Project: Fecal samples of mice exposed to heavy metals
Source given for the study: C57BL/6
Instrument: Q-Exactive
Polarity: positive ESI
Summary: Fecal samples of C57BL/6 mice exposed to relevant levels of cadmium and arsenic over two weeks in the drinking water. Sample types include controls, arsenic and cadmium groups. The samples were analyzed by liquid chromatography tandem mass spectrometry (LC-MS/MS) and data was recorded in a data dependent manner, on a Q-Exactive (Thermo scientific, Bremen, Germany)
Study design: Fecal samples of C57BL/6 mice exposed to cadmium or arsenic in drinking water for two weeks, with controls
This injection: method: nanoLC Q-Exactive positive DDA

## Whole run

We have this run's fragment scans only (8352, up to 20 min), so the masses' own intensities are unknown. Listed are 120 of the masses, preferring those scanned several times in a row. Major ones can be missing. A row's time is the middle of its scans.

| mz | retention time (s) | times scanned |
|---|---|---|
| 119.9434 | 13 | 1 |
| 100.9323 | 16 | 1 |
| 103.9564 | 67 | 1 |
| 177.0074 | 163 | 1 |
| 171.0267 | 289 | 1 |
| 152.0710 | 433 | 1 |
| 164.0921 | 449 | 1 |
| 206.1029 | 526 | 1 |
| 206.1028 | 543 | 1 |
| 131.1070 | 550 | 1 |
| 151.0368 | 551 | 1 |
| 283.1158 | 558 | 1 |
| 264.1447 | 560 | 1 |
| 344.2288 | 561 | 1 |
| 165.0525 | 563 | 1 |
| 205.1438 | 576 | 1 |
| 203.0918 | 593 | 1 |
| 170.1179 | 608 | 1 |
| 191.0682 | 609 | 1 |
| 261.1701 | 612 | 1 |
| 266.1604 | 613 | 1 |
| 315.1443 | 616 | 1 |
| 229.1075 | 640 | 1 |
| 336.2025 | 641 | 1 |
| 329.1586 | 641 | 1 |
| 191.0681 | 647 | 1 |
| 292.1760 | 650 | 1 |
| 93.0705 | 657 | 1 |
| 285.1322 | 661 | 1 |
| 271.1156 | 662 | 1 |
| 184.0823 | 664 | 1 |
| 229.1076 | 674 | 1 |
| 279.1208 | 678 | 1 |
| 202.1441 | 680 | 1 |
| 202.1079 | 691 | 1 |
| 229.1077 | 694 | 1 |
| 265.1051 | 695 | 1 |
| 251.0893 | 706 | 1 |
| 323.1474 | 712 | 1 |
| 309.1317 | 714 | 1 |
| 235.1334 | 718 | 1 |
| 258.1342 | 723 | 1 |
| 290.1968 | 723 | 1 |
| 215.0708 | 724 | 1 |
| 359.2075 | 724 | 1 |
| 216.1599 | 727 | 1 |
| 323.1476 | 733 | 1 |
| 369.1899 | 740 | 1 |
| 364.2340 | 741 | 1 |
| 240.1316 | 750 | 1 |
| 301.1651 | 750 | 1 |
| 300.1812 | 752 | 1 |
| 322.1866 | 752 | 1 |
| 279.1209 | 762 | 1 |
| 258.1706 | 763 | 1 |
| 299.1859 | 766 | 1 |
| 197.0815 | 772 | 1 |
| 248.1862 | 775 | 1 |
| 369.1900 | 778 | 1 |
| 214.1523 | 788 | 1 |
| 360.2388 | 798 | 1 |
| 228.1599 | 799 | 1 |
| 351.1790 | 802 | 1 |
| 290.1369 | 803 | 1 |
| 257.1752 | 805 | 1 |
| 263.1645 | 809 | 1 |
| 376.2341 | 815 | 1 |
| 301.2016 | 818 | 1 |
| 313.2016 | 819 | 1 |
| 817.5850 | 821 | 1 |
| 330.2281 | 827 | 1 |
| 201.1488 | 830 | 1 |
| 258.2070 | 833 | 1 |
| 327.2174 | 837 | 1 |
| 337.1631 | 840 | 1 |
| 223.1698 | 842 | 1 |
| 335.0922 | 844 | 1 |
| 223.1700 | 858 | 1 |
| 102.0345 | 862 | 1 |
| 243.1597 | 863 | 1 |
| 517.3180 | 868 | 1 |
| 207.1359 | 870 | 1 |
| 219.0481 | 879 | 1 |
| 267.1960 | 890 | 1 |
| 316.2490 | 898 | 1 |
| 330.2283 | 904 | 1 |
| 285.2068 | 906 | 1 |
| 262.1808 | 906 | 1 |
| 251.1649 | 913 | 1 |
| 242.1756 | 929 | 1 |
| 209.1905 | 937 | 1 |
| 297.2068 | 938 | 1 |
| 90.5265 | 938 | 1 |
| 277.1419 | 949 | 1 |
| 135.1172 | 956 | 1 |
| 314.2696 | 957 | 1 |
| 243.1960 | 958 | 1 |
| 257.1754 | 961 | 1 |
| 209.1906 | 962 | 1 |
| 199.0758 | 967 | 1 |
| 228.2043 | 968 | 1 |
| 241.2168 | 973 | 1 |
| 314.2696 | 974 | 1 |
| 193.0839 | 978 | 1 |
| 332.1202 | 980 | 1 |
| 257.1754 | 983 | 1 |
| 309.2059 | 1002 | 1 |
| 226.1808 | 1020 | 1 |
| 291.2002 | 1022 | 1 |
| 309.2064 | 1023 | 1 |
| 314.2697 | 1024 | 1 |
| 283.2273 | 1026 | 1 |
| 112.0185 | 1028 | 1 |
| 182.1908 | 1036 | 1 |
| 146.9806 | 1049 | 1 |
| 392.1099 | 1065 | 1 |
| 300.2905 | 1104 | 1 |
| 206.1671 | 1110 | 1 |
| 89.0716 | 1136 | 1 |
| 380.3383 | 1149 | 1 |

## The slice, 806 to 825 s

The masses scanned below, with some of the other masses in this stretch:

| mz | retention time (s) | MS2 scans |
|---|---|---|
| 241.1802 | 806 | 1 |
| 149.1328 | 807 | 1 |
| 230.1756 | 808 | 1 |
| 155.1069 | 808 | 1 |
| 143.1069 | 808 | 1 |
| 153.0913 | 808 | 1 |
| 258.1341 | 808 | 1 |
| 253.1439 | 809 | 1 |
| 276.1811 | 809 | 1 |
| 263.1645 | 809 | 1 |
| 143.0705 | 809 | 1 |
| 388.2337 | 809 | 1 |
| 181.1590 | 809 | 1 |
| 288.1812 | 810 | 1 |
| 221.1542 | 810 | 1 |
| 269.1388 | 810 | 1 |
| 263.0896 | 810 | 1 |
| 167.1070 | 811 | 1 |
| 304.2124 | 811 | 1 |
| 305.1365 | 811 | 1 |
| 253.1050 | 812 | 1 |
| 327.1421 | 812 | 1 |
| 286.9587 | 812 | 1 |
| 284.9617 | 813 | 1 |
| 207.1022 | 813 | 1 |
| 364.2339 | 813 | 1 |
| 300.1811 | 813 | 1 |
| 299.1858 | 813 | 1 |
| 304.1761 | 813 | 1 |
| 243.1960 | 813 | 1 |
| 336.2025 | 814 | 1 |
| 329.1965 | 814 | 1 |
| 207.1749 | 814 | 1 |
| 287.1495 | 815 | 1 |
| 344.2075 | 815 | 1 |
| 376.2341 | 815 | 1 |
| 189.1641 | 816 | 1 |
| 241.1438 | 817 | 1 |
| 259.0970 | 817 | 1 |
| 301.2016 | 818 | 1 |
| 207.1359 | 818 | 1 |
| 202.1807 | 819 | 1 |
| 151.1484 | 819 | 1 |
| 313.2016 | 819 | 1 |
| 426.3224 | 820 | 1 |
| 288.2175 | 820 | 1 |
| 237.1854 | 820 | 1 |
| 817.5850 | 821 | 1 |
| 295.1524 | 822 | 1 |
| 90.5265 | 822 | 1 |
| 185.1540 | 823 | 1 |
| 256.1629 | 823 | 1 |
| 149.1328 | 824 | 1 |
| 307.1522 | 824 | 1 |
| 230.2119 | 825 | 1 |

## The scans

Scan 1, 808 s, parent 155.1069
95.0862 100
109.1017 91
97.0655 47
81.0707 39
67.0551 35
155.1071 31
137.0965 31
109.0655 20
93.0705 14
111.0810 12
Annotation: The ion is C9H15O2+. (p = 1.00).
Fragment ions: 155.1071 precursor | 137.0965 C9H13O+ | 111.0810 C7H11O+ | 109.1017 C8H13+ | 109.0655 C7H9O+ | 97.0655 C6H9O+ | 95.0862 C7H11+ | 93.0705 C7H9+ | 81.0707 C6H9+ | 67.0551 C5H7+

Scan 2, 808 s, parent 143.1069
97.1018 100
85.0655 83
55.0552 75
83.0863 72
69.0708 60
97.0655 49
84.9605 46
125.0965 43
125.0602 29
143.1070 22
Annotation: The ion is C8H15O2+. (p = 1.00).
Fragment ions: 143.1070 precursor | 125.0965 C8H13O+ | 97.1018 C7H13+ | 97.0655 C6H9O+ | 85.0655 C5H9O+ | 83.0863 C6H11+ | 69.0708 C5H9+ | 55.0552 C4H7+

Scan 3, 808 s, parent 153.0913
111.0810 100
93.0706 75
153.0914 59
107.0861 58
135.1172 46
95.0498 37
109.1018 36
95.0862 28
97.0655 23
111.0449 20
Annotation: The ion is C9H13O2+. (p = 1.00).
Fragment ions: 153.0914 precursor | 111.0810 C7H11O+ | 111.0449 C6H7O2+ | 109.1018 C8H13+ | 107.0861 C8H11+ | 97.0655 C6H9O+ | 95.0862 C7H11+ | 95.0498 C6H7O+ | 93.0706 C7H9+

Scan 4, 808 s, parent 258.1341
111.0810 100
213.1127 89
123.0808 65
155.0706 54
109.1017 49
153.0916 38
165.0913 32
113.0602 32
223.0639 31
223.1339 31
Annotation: Tentative composition C12H20NO5+. (p = 0.65).
Fragment ions: 213.1127 C11H17O4+ | 165.0913 C10H13O2+ | 155.0706 C8H11O3+ | 153.0916 C9H13O2+ | 113.0602 C6H9O2+ | 111.0810 C7H11O+ | 109.1017 C8H13+

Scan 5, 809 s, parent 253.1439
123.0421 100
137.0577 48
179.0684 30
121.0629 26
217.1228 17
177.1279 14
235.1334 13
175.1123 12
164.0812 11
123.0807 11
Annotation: The ion is C14H21O4+. This scan alone may not settle the call. Much of the strong signal is not assigned to this ion.

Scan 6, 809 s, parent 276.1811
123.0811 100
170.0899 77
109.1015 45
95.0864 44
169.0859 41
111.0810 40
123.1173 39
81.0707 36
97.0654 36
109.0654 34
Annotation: Ion C13H26NO5+, likely [M+NH4]+ of C13H22O5; structure open. (p = 0.93).
Fragment ions: 123.1173 C9H15+ | 111.0810 C7H11O+ | 109.1015 C8H13+ | 109.0654 C7H9O+ | 97.0654 C6H9O+ | 95.0864 C7H11+ | 81.0707 C6H9+

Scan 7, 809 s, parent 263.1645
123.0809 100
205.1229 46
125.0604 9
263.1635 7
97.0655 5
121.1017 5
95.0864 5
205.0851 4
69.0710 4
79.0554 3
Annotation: The ion is C16H23O3+. This scan alone may not settle the call. (p = 0.94).
Fragment ions: 263.1635 precursor | 205.1229 C13H17O2+ | 125.0604 C7H9O2+ | 121.1017 C9H13+ | 97.0655 C6H9O+ | 95.0864 C7H11+ | 69.0710 C5H9+

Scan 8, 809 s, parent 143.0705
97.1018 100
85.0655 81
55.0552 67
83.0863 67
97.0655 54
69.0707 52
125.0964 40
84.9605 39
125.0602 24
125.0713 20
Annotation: The ion is C7H11O3+. (p = 1.00).
Fragment ions: 125.0602 C7H9O2+ | 97.0655 C6H9O+ | 85.0655 C5H9O+ | 69.0707 C5H9+ | 55.0552 C4H7+

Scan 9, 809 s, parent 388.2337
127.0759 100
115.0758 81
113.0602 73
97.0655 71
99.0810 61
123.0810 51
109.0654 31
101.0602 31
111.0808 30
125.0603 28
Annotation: Ion C19H34NO7+, likely [M+NH4]+ of C19H30O7; structure open. (p = 0.95).
Fragment ions: 127.0759 C7H11O2+ | 125.0603 C7H9O2+ | 115.0758 C6H11O2+ | 113.0602 C6H9O2+ | 111.0808 C7H11O+ | 109.0654 C7H9O+ | 101.0602 C5H9O2+ | 99.0810 C6H11O+ | 97.0655 C6H9O+

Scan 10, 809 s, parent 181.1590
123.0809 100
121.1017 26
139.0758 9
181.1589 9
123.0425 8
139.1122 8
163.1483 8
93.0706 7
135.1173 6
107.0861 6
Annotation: The ion is C12H21O+. (p = 1.00).
Fragment ions: 181.1589 precursor | 163.1483 C12H19+ | 139.1122 C9H15O+ | 135.1173 C10H15+ | 121.1017 C9H13+ | 107.0861 C8H11+ | 93.0706 C7H9+

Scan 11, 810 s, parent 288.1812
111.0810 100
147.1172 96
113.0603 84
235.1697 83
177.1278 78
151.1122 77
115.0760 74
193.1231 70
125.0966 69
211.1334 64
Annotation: Ion C14H26NO5+, likely [M+NH4]+ of C14H22O5; structure open. (p = 0.95).
Fragment ions: 211.1334 C12H19O3+ | 193.1231 C12H17O2+ | 177.1278 C12H17O+ | 151.1122 C10H15O+ | 147.1172 C11H15+ | 125.0966 C8H13O+ | 115.0760 C6H11O2+ | 113.0603 C6H9O2+ | 111.0810 C7H11O+

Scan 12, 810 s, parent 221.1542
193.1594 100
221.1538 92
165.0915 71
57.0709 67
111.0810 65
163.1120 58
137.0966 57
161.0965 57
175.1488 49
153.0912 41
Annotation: The ion is C14H21O2+. (p = 1.00).
Fragment ions: 221.1538 precursor | 193.1594 C13H21O+ | 175.1488 C13H19+ | 165.0915 C10H13O2+ | 163.1120 C11H15O+ | 161.0965 C11H13O+ | 153.0912 C9H13O2+ | 137.0966 C9H13O+ | 111.0810 C7H11O+ | 57.0709 C4H9+

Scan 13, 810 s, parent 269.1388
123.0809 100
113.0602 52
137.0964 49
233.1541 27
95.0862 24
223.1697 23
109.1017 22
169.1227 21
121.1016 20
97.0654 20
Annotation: The ion is C14H21O5+. (p = 0.97).
Fragment ions: 169.1227 C10H17O2+ | 137.0964 C9H13O+ | 121.1016 C9H13+ | 113.0602 C6H9O2+ | 109.1017 C8H13+ | 97.0654 C6H9O+ | 95.0862 C7H11+

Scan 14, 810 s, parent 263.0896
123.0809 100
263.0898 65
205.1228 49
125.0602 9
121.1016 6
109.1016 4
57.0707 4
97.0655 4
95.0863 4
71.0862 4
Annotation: Ion C12H16NaO5+, likely [M+Na]+ of C12H16O5; structure open. (p = 0.78).
Fragment ions: 263.0898 precursor | 125.0602 C7H9O2+ | 121.1016 C9H13+ | 109.1016 C8H13+ | 97.0655 C6H9O+ | 57.0707 C4H9+

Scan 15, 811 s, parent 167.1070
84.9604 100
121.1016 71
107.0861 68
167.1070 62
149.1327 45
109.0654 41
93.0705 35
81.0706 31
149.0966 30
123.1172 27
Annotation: Ion C10H15O2+, likely [M+H]+ of C10H14O2; structure open. This scan alone may not settle the call. (p = 0.74).
Fragment ions: 167.1070 precursor | 149.0966 C10H13O+ | 123.1172 C9H15+ | 121.1016 C9H13+ | 109.0654 C7H9O+ | 107.0861 C8H11+ | 93.0705 C7H9+ | 81.0706 C6H9+

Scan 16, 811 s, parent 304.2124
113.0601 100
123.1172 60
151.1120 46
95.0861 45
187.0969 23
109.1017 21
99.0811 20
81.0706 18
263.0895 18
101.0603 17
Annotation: Formula candidates: C15H30NO5+ 0.81. If C15H30NO5+: assigned product ions: 187.0969 C9H15O4+, 151.1120 C10H15O+, 123.1172 C9H15+, 113.0601 C6H9O2+, 109.1017 C8H13+, 101.0603 C5H9O2+, 99.0811 C6H11O+, 95.0861 C7H11+, 81.0706 C6H9+.

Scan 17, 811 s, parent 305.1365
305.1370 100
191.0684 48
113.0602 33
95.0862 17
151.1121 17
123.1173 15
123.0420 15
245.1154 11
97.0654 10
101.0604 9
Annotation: Ion C15H22NaO5+, likely [M+Na]+ of C15H22O5; structure open. (p = 0.95).
Fragment ions: 305.1370 precursor | 245.1154 C13H18NaO3+ | 191.0684 C9H12NaO3+ | 151.1121 C10H15O+ | 123.1173 C9H15+ | 123.0420 C5H8NaO2+ | 113.0602 C6H9O2+ | 101.0604 C5H9O2+ | 97.0654 C6H9O+ | 95.0862 C7H11+

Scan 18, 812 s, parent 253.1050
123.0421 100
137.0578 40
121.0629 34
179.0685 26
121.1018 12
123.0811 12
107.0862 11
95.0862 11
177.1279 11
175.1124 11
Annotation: Ion C11H18NaO5+, likely [M+Na]+ of C11H18O5; structure open. (p = 0.80).
Fragment ions: 179.0685 C8H12NaO3+ | 137.0578 C6H10NaO2+ | 123.0421 C5H8NaO2+ | 121.1018 C9H13+ | 121.0629 C6H10NaO+ | 107.0862 C8H11+ | 95.0862 C7H11+

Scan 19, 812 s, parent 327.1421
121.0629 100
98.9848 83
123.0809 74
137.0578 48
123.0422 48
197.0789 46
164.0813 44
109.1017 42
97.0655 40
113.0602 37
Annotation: Low-mass fragments fit 109.1017 C8H13+, 97.0655 C6H9O+.

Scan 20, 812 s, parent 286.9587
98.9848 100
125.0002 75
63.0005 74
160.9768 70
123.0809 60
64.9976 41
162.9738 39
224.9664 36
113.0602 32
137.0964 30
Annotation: Tentative composition C6H13Cl3O4P+. What was isolated is the M+2 isotope of that ion.

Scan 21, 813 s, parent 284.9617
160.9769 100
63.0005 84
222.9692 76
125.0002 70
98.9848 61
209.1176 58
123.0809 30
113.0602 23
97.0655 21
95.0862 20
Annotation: Ion C6H13Cl3O4P+, likely [M+H]+ of C6H12Cl3O4P; structure open. (p = 0.94).
Fragment ions: 97.0655 C6H9O+
Possible structures for C6H12Cl3O4P [M+H]+ (probability): 23% Tris(2-chloroethyl) phosphate, O=P(OCCCl)(OCCCl)OCCCl | 77% something else

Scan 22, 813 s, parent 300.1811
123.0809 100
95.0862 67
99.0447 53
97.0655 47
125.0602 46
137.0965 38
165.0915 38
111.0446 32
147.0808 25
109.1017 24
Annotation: Appears at about the same time as scan 17, and together they fit one molecule, C15H22O5, as [M+Na]+ there and [M+NH4]+ here. The ion is then C15H26NO5+.
Fragment ions: 165.0915 C10H13O2+ | 147.0808 C10H11O+ | 137.0965 C9H13O+ | 125.0602 C7H9O2+ | 111.0446 C6H7O2+ | 109.1017 C8H13+ | 99.0447 C5H7O2+ | 97.0655 C6H9O+ | 95.0862 C7H11+

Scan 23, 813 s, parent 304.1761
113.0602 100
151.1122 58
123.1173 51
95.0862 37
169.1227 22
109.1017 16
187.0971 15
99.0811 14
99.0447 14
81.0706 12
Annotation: Tentative composition C14H26NO6+. (p = 0.82).
Fragment ions: 187.0971 C9H15O4+ | 169.1227 C10H17O2+ | 151.1122 C10H15O+ | 123.1173 C9H15+ | 113.0602 C6H9O2+ | 109.1017 C8H13+ | 99.0811 C6H11O+ | 99.0447 C5H7O2+ | 95.0862 C7H11+ | 81.0706 C6H9+

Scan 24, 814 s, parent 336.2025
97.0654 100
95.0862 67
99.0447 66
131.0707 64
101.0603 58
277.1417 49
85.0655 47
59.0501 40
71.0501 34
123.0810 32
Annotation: Ion C15H30NO7+, likely [M+NH4]+ of C15H26O7; structure open. (p = 0.83).
Fragment ions: 131.0707 C6H11O3+ | 101.0603 C5H9O2+ | 99.0447 C5H7O2+ | 97.0654 C6H9O+ | 95.0862 C7H11+ | 85.0655 C5H9O+ | 71.0501 C4H7O+ | 59.0501 C3H7O+

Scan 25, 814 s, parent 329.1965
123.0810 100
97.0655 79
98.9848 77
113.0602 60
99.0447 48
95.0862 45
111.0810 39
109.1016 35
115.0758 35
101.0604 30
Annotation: Ion C17H29O6+, likely [M+H]+ of C17H28O6; structure open. (p = 0.84).
Fragment ions: 115.0758 C6H11O2+ | 113.0602 C6H9O2+ | 111.0810 C7H11O+ | 109.1016 C8H13+ | 101.0604 C5H9O2+ | 99.0447 C5H7O2+ | 97.0655 C6H9O+ | 95.0862 C7H11+

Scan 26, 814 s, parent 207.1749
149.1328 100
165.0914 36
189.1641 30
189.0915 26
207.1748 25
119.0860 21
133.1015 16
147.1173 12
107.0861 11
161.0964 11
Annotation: Ion C14H23O+, likely [M+H]+ of C14H22O; structure open. (p = 0.72).
Fragment ions: 207.1748 precursor | 189.1641 C14H21+ | 149.1328 C11H17+ | 147.1173 C11H15+ | 133.1015 C10H13+ | 119.0860 C9H11+ | 107.0861 C8H11+
Possible structures for C14H22O [M+H]+ (probability): 19% alpha-Irone, CC(=O)C=CC1C(C)=CCC(C)C1(C)C | 4% CCC1=CCCC(C)(C)C1C=CC(C)=O | 3% 4-(2,6,6-trimethylcyclohexen-1-yl)pent-3-en-2-one, CC(=O)C=C(C)C1=C(C)CCCC1(C)C | 74% something else

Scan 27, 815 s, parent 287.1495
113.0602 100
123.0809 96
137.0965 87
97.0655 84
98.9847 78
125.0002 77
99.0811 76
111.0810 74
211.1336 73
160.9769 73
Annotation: Tentative composition C14H23O6+. (p = 0.60).
Fragment ions: 211.1336 C12H19O3+ | 137.0965 C9H13O+ | 113.0602 C6H9O2+ | 111.0810 C7H11O+ | 99.0811 C6H11O+ | 97.0655 C6H9O+

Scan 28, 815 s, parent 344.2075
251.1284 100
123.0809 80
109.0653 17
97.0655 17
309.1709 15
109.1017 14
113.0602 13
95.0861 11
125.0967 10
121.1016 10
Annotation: Ion C17H30NO6+, likely [M+NH4]+ of C17H26O6; structure open. (p = 0.79).
Fragment ions: 309.1709 C17H25O5+ | 251.1284 C14H19O4+ | 125.0967 C8H13O+ | 121.1016 C9H13+ | 113.0602 C6H9O2+ | 109.1017 C8H13+ | 109.0653 C7H9O+ | 97.0655 C6H9O+ | 95.0861 C7H11+

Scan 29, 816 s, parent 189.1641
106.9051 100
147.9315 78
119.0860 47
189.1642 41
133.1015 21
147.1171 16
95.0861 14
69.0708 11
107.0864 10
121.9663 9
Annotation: Comes out with scan 26, and together they fit one molecule, C14H22O, as [M+H]+ there and [M+H-H2O]+ here. The ion is then C14H21+.

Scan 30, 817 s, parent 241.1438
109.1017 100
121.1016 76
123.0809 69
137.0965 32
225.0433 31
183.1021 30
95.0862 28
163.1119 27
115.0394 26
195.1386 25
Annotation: Ion C13H21O4+, likely [M+H]+ of C13H20O4; structure open. (p = 0.77).
Fragment ions: 195.1386 C12H19O2+ | 183.1021 C10H15O3+ | 163.1119 C11H15O+ | 137.0965 C9H13O+ | 121.1016 C9H13+ | 115.0394 C5H7O3+ | 109.1017 C8H13+ | 95.0862 C7H11+

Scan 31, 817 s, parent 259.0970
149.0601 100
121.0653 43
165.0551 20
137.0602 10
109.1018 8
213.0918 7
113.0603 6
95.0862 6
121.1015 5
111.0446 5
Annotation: The ion is C15H15O4+. (p = 1.00).
Fragment ions: 213.0918 C14H13O2+ | 165.0551 C9H9O3+ | 149.0601 C9H9O2+ | 137.0602 C8H9O2+ | 121.0653 C8H9O+ | 113.0603 C6H9O2+ | 111.0446 C6H7O2+ | 95.0862 C7H11+

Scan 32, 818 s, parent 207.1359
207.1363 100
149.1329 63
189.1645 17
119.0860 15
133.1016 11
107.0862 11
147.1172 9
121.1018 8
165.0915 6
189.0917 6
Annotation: Low-mass fragments fit 133.1016 C10H13+. Formula candidates: C11H20NaO2+ 0.10.

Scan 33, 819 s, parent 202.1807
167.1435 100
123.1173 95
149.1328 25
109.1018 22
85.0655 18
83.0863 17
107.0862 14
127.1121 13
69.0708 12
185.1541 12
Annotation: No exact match. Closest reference: gamma-Decalactone, CCCCCCC1CCC(=O)O1 ([M+NH4]+ 188.1645), shifted by +14.0157 (+CH2). (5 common, 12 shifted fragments) Ion C11H24NO2+, neutral C11H20O2. The link is tentative.
Fragment ions: 185.1541 C11H21O2+ | 167.1435 C11H19O+ | 149.1328 C11H17+ | 127.1121 C8H15O+ | 123.1173 C9H15+ | 109.1018 C8H13+ | 107.0862 C8H11+ | 85.0655 C5H9O+ | 83.0863 C6H11+ | 69.0708 C5H9+

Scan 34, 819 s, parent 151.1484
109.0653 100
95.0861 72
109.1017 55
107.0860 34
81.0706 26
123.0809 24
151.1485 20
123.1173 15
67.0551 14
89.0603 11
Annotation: The ion is C11H19+. (p = 1.00).
Fragment ions: 151.1485 precursor | 123.1173 C9H15+ | 109.1017 C8H13+ | 107.0860 C8H11+ | 95.0861 C7H11+ | 81.0706 C6H9+ | 67.0551 C5H7+

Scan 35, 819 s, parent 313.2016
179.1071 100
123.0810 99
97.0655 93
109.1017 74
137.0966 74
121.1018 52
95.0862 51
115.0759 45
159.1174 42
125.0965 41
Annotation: Ion C17H29O5+, likely [M+H]+ of C17H28O5; structure open. (p = 0.84).
Fragment ions: 179.1071 C11H15O2+ | 159.1174 C12H15+ | 137.0966 C9H13O+ | 125.0965 C8H13O+ | 121.1018 C9H13+ | 115.0759 C6H11O2+ | 109.1017 C8H13+ | 97.0655 C6H9O+ | 95.0862 C7H11+

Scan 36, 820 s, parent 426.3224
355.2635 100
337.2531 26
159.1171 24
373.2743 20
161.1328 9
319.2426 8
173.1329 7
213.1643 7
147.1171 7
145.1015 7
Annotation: [M+NH4]+ of C24H40O5, probably Muricholic acid, CC(CCC(=O)O)C1CCC2C3C(O)C(O)C4CC(O)CCC4(C)C3CCC12C. (p = 0.73). Class: Steroids and steroid derivatives.
Fragment ions: 373.2743 C24H37O3+ | 355.2635 C24H35O2+ | 337.2531 C24H33O+ | 213.1643 C16H21+ | 173.1329 C13H17+ | 161.1328 C12H17+ | 159.1171 C12H15+ | 147.1171 C11H15+ | 145.1015 C11H13+
Possible structures for C24H40O5 [M+NH4]+ (probability): 73% Muricholic acid, CC(CCC(=O)O)C1CCC2C3C(O)C(O)C4CC(O)CCC4(C)C3CCC12C | 5% CC(CCC(=O)O)C1CCC2C3C(O)CC4CC(O)CCC4(C)C3C(O)CC12C | 22% something else

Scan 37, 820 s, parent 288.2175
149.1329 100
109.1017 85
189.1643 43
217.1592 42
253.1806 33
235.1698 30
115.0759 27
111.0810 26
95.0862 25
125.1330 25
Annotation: Ion C15H30NO4+, likely [M+NH4]+ of C15H26O4; structure open. (p = 0.97).
Fragment ions: 253.1806 C15H25O3+ | 235.1698 C15H23O2+ | 217.1592 C15H21O+ | 189.1643 C14H21+ | 149.1329 C11H17+ | 125.1330 C9H17+ | 115.0759 C6H11O2+ | 111.0810 C7H11O+ | 109.1017 C8H13+ | 95.0862 C7H11+

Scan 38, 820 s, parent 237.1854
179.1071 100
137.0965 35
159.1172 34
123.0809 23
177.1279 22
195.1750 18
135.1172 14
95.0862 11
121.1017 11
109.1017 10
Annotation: The ion is C15H25O2+. (p = 1.00).
Fragment ions: 195.1750 C13H23O+ | 179.1071 C11H15O2+ | 177.1279 C12H17O+ | 159.1172 C12H15+ | 137.0965 C9H13O+ | 135.1172 C10H15+ | 121.1017 C9H13+ | 109.1017 C8H13+ | 95.0862 C7H11+

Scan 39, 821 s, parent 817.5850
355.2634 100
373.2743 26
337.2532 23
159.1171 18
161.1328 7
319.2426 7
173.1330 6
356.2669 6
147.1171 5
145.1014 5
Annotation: Appears at about the same time as scan 36, and together they fit one molecule, C24H40O5, as [M+NH4]+ there and [2M+H]+ here. The ion is then C48H81O10+.

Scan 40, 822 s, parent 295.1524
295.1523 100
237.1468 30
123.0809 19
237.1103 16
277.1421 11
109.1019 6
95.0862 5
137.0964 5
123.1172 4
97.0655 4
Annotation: Tentative composition C14H24NaO5+. (p = 0.62).
Fragment ions: 295.1523 precursor | 277.1421 C14H22NaO4+ | 237.1468 C12H22NaO3+ | 237.1103 C11H18NaO4+ | 137.0964 C9H13O+ | 123.1172 C9H15+ | 109.1019 C8H13+ | 97.0655 C6H9O+ | 95.0862 C7H11+

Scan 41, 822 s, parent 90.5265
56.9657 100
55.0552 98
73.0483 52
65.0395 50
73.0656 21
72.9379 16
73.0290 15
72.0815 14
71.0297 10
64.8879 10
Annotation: Unassigned.

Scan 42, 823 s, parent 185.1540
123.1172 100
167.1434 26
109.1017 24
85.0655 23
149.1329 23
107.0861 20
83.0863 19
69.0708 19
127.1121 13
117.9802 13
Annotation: Ion C11H21O2+, likely [M+H]+ of C11H20O2; structure open. (p = 0.95).
Fragment ions: 167.1434 C11H19O+ | 149.1329 C11H17+ | 127.1121 C8H15O+ | 123.1172 C9H15+ | 109.1017 C8H13+ | 107.0861 C8H11+ | 85.0655 C5H9O+ | 83.0863 C6H11+ | 69.0708 C5H9+

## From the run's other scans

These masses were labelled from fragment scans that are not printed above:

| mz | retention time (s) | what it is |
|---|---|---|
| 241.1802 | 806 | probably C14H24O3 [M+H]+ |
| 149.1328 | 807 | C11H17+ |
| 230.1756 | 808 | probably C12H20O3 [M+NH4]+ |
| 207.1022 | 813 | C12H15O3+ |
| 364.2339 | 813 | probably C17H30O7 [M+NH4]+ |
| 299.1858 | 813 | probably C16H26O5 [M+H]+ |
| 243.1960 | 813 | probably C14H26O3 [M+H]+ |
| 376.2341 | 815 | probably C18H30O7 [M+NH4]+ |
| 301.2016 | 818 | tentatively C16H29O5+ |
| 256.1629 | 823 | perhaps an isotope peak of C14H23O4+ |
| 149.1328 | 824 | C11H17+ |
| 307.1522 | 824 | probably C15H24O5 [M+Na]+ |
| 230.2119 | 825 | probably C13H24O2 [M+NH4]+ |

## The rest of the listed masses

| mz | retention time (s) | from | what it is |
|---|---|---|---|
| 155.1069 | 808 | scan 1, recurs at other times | C9H15O2+ (perhaps background, or a peak's tail) |
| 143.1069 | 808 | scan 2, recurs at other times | C8H15O2+ (perhaps background, or a peak's tail) |
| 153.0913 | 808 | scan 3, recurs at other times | C9H13O2+ (perhaps background, or a peak's tail) |
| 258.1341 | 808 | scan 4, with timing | probably [M+NH4]+ of the molecule that gives 263.0896 (C12H16O5) |
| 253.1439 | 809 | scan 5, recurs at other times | probably C14H21O4+ (the spectrum may be mixed) (perhaps background, or a peak's tail) |
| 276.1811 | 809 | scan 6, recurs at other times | probably C13H22O5 [M+NH4]+ (perhaps background, or a peak's tail) |
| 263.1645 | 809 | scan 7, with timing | probably [M+H-2H2O]+ of the molecule that gives 299.1858 (C16H26O5) |
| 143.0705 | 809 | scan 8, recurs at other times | C7H11O3+ (perhaps background, or a peak's tail) |
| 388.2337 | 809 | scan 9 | probably C19H30O7 [M+NH4]+ |
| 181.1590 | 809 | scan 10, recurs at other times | C12H21O+ (perhaps background, or a peak's tail) |
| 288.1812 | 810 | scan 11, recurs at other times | probably C14H22O5 [M+NH4]+ (perhaps background, or a peak's tail) |
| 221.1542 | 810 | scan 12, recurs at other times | C14H21O2+ (perhaps background, or a peak's tail) |
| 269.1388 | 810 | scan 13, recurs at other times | C14H21O5+ (perhaps background, or a peak's tail) |
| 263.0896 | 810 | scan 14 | probably C12H16O5 [M+Na]+ |
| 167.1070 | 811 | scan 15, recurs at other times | probably C10H14O2 [M+H]+ (perhaps background, or a peak's tail) |
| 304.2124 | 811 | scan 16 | unlabelled |
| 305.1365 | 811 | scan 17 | probably C15H22O5 [M+Na]+ |
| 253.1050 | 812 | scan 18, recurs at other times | probably C11H18O5 [M+Na]+ (perhaps background, or a peak's tail) |
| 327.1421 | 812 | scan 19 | unlabelled |
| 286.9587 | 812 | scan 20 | perhaps an isotope peak of C6H13Cl3O4P+ |
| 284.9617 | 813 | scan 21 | probably C6H12Cl3O4P [M+H]+ |
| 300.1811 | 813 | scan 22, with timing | probably [M+NH4]+ of the molecule that gives 305.1365 (C15H22O5) |
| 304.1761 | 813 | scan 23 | tentatively C14H26NO6+ |
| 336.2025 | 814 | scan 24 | probably C15H26O7 [M+NH4]+ |
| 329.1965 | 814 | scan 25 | probably C17H28O6 [M+H]+ |
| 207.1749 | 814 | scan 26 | probably C14H22O [M+H]+ |
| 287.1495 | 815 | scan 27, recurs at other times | tentatively C14H23O6+ (perhaps background, or a peak's tail) |
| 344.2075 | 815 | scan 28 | probably C17H26O6 [M+NH4]+ |
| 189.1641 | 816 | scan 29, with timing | probably [M+H-H2O]+ of the molecule that gives 207.1749 (C14H22O) |
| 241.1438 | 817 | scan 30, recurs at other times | probably C13H20O4 [M+H]+ (perhaps background, or a peak's tail) |
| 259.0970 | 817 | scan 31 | C15H15O4+ |
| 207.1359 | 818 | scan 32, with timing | probably [M+Na]+ of the molecule that gives 202.1807 (C11H20O2) |
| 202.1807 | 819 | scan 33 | probably C11H20O2 [M+NH4]+ |
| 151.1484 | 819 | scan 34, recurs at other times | C11H19+ (perhaps background, or a peak's tail) |
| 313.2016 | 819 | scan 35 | probably C17H28O5 [M+H]+ |
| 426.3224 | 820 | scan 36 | likely Muricholic acid, C24H40O5 [M+NH4]+ |
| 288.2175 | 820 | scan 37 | probably C15H26O4 [M+NH4]+ |
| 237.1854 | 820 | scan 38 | C15H25O2+ |
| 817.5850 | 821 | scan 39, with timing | probably [2M+H]+ of the molecule that gives 426.3224 (likely Muricholic acid) |
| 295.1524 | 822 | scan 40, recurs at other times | tentatively C14H24NaO5+ (perhaps background, or a peak's tail) |
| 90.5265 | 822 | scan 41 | unlabelled |
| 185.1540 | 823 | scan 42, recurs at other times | probably C11H20O2 [M+H]+ (perhaps background, or a peak's tail) |

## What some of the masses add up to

- At 810 s, 2 masses probably come from one molecule, C12H16O5: 263.0896 [M+Na]+ and 258.1341 [M+NH4]+.
- At 811 s, 2 masses probably come from one molecule, C15H22O5: 305.1365 [M+Na]+ and 300.1811 [M+NH4]+.
- At 813 s, 2 masses probably come from one molecule, C16H26O5: 299.1858 [M+H]+ and 263.1645 [M+H-2H2O]+.
- At 814 s, 2 masses probably come from one molecule, C14H22O: 207.1749 [M+H]+ and 189.1641 [M+H-H2O]+.
- At 819 s, 2 masses probably come from one molecule, C11H20O2: 202.1807 [M+NH4]+ and 207.1359 [M+Na]+.
- At 820 s, 2 masses probably come from one molecule, likely Muricholic acid (C24H40O5): 426.3224 [M+NH4]+ and 817.5850 [2M+H]+.